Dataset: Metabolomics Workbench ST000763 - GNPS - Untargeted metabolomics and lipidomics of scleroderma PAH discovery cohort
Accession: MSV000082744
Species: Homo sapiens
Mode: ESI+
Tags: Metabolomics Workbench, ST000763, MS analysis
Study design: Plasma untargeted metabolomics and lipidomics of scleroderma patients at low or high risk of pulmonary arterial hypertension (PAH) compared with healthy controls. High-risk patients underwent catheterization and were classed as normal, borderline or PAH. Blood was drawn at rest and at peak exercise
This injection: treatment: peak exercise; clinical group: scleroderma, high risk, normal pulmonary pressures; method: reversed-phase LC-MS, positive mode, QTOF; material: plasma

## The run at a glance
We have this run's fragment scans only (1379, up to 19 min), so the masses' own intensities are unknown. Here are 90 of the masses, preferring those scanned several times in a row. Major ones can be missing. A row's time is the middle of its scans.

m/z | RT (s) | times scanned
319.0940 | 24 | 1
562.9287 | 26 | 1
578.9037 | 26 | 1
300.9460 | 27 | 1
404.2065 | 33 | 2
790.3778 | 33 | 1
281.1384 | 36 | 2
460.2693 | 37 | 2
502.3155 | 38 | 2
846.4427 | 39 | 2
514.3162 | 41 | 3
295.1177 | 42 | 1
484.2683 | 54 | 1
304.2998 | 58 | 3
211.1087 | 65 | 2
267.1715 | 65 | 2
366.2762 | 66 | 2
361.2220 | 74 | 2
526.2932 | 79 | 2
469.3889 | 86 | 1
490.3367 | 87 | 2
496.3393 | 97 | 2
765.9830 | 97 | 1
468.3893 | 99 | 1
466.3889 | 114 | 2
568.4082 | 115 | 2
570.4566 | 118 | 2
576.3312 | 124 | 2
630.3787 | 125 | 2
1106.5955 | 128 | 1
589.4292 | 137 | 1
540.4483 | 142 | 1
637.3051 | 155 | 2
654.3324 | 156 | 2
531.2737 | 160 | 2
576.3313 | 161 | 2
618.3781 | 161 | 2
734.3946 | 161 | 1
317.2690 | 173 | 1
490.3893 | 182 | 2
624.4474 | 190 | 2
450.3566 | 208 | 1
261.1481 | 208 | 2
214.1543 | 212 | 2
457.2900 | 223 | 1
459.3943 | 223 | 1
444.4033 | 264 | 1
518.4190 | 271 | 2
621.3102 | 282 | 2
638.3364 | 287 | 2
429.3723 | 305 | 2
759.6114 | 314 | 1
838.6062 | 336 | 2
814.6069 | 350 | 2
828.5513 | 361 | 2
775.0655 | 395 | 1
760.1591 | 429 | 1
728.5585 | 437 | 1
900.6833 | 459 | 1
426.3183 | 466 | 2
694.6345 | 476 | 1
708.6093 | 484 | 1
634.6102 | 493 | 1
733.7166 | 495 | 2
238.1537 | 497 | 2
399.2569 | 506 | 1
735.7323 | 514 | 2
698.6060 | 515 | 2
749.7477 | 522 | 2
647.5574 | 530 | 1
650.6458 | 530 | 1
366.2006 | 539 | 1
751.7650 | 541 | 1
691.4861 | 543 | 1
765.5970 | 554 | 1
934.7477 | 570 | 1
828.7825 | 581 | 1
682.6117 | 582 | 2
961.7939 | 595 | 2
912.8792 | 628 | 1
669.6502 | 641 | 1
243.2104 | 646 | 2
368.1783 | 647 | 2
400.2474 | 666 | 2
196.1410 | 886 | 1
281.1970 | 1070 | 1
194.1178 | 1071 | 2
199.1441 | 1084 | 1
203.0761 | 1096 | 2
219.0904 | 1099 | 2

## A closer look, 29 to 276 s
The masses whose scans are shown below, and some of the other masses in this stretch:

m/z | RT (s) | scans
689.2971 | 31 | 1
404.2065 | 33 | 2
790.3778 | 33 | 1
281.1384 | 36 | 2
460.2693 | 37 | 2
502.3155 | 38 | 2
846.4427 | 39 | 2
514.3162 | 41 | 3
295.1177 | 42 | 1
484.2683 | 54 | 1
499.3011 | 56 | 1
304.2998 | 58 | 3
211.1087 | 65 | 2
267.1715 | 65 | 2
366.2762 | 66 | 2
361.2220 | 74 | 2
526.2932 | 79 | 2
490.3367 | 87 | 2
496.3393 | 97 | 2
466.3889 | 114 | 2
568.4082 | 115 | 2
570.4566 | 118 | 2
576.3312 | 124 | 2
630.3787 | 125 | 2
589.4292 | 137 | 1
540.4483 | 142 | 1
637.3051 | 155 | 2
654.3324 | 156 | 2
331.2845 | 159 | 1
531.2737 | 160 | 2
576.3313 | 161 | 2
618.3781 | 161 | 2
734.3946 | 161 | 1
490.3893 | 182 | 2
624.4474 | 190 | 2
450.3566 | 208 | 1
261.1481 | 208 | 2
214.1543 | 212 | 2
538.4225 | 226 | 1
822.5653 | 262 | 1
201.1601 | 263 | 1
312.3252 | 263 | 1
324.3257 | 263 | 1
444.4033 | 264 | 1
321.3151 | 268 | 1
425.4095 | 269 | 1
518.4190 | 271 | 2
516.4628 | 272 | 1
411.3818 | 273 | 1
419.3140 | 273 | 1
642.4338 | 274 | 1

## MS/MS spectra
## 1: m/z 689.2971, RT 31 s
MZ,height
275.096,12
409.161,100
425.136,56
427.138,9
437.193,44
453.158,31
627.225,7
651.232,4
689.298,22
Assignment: Tentative composition C30H50NaO16+. Another ion of the same compound would help confirm this. Much of the strong signal is not assigned to this ion.

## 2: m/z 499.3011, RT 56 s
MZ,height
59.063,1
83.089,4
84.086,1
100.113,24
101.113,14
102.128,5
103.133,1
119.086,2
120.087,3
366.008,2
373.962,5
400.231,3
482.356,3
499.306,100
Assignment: By mass alone: 119.086 C9H11+, 102.128 C6H16N+, 100.113 C6H14N+.

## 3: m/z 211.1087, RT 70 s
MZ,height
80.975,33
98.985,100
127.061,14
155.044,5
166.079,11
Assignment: Ion C8H20O4P+, likely [M+H]+ of C8H19O4P; structure open. Class: Organic phosphoric acids and derivatives.
Peaks:
- 98.985 H4O4P+
Chance of each structure for C8H19O4P [M+H]+:
- 13% Di-n-butyl phosphate, CCCCOP(=O)(O)OCCCC
- 87% not listed

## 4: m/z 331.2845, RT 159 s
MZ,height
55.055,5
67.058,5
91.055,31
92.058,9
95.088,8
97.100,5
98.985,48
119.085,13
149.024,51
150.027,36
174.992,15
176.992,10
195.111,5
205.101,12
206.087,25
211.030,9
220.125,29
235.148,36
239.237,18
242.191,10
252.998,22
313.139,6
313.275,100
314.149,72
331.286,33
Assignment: A weak lead: MG 16:0, C19H38O4, [M+H]+.

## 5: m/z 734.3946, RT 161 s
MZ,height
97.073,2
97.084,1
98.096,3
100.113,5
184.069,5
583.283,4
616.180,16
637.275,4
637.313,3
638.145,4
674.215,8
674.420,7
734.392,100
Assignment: By mass alone: 100.113 C6H14N+, 98.096 C6H12N+.

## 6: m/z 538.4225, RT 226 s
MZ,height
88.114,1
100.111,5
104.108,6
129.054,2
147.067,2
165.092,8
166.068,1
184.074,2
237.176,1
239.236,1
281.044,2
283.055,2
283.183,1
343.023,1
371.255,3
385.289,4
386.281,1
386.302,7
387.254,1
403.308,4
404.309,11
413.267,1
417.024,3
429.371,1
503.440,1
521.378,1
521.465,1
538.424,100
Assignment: Ion C28H61NO6P+, likely [M+H]+ of C28H60NO6P; structure open.

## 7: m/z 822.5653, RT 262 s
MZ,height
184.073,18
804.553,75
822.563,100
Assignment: Likely the lipid PC 38:6;O (C46H80NO9P, [M+H]+). This scan alone may not settle the call.
Peaks:
- 184.073 C5H15NO4P+
- 804.553 C46H79NO8P+ (H2O lost)
- 822.563 precursor

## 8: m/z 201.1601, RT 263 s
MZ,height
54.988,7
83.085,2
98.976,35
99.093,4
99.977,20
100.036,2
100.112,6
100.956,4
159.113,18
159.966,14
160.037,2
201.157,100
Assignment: Neutral losses: C3H6 to 159.113. By mass alone: 159.113 C7H15N2O2+, 100.112 C6H14N+.

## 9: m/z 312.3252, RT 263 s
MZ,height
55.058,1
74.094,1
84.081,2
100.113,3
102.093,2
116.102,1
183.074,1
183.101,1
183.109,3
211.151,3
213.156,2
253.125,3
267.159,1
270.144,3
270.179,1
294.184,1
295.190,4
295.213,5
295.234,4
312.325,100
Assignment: Tentative composition C20H42NO+. May be an in-source fragment.

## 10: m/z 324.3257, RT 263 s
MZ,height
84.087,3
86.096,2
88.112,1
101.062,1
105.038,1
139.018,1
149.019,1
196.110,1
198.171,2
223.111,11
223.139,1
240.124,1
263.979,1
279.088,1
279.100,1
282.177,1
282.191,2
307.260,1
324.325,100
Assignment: By mass alone: 88.112 C5H14N+, 86.096 C5H12N+. Often a marker: 86.096 (leucine or isoleucine immonium); isomers are possible.

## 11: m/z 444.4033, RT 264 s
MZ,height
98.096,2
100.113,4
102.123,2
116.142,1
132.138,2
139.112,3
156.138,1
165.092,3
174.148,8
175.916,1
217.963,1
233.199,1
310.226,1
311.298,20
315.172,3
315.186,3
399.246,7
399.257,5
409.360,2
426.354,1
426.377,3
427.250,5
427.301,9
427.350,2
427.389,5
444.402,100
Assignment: Tentative composition C26H54NO4+. This scan alone may not settle the call.

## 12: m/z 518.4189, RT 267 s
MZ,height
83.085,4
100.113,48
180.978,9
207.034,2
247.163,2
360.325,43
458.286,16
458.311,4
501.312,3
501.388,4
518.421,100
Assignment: By mass alone: 100.113 C6H14N+, 83.085 C6H11+.

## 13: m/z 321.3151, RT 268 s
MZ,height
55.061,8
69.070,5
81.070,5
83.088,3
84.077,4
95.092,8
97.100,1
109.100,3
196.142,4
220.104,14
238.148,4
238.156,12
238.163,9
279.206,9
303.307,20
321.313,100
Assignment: Tentative composition C22H41O+. This scan alone may not settle the call.

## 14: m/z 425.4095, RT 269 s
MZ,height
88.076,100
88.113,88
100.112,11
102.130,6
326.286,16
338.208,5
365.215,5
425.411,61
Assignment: Candidate ion formulas, none certain: C26H53N2O2+, score 0.62. If right, neutral C26H52N2O2, [M+H]+. Under C26H53N2O2+: fragments: 100.112 C6H14N+, 88.113 C5H14N+, 88.076 C4H10NO+.

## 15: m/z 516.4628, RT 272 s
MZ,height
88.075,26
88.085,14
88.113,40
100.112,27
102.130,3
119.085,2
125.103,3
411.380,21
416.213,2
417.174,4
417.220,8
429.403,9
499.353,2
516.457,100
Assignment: By mass alone: 119.085 C9H11+, 100.112 C6H14N+.

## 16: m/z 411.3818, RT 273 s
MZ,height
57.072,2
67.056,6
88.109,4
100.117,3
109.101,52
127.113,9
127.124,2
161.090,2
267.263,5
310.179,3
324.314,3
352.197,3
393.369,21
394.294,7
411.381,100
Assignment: Tentative composition C26H51O3+. This scan alone may not settle the call.
Peaks:
- 109.101 C8H13+
- 411.381 precursor

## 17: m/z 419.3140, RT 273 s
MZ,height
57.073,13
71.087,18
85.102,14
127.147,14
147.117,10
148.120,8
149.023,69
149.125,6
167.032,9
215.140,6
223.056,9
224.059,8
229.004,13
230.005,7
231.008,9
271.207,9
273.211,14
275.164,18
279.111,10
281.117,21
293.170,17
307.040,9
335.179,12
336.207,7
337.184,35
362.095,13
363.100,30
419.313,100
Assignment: Ion C26H43O4+, likely [M+H]+ of C26H42O4; structure open.

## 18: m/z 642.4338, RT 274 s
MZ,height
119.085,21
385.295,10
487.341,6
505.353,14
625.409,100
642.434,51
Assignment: Neutral losses: NH3 to 625.409. By mass alone: 119.085 C9H11+. Candidate ion formulas, none certain: C38H60NO7+, score 0.35.

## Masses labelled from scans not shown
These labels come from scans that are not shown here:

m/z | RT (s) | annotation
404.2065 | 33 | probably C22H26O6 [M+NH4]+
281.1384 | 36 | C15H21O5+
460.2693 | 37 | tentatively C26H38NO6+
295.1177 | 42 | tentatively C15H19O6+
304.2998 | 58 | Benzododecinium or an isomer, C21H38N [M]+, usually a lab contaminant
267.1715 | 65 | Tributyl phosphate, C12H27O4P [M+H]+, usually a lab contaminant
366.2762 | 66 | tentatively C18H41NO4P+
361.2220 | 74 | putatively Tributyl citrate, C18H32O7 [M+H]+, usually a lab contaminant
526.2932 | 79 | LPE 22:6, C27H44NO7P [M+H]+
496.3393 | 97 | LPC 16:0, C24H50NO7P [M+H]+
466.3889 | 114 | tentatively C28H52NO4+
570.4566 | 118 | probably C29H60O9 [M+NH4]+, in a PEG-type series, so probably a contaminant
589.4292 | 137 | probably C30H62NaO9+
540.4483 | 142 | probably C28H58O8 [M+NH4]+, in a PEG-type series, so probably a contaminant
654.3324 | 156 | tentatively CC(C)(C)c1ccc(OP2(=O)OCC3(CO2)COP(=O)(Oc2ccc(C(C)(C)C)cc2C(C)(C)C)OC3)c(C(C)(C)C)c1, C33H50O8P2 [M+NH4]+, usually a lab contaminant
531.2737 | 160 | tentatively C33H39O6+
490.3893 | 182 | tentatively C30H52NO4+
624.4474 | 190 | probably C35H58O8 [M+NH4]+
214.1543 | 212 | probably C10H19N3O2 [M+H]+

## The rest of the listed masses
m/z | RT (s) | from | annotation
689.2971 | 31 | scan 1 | tentatively C30H50NaO16+ (the spectrum may be mixed)
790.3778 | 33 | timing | probably [2M+NH4]+ of the molecule that gives 404.2065 (C22H26O6)
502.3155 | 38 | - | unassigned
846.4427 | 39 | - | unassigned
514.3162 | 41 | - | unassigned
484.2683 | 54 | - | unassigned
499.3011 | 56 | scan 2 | unassigned
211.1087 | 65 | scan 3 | probably C8H19O4P [M+H]+
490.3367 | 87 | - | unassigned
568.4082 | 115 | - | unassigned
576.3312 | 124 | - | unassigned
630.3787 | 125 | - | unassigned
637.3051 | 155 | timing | probably [M+H]+ of the molecule that gives 654.3324 (C33H50O8P2), usually a lab contaminant
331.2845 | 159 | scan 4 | tentatively MG 16:0, C19H38O4 [M+H]+
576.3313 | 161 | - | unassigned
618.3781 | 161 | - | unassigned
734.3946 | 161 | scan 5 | unassigned
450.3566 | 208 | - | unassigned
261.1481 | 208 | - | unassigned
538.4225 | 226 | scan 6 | probably C28H60NO6P [M+H]+
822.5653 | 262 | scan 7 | likely PC 38:6;O, C46H80NO9P [M+H]+
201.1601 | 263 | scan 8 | unassigned
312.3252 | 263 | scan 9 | tentatively C20H42NO+
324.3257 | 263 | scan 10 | unassigned
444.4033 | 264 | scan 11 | tentatively C26H54NO4+
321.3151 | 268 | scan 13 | tentatively C22H41O+
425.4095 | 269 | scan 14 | unassigned
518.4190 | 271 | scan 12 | unassigned
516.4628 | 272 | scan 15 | unassigned
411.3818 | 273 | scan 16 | tentatively C26H51O3+
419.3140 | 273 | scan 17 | probably C26H42O4 [M+H]+
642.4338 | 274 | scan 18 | unassigned

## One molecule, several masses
- At 33 s, 2 masses probably come from one molecule, C22H26O6: 404.2065 [M+NH4]+ and 790.3778 [2M+NH4]+.
- At 156 s, 2 masses probably come from one molecule, tentatively CC(C)(C)c1ccc(OP2(=O)OCC3(CO2)COP(=O)(Oc2ccc(C(C)(C)C)cc2C(C)(C)C)OC3)c(C(C)(C)C)c1 (C33H50O8P2), usually a lab contaminant: 654.3324 [M+NH4]+ and 637.3051 [M+H]+.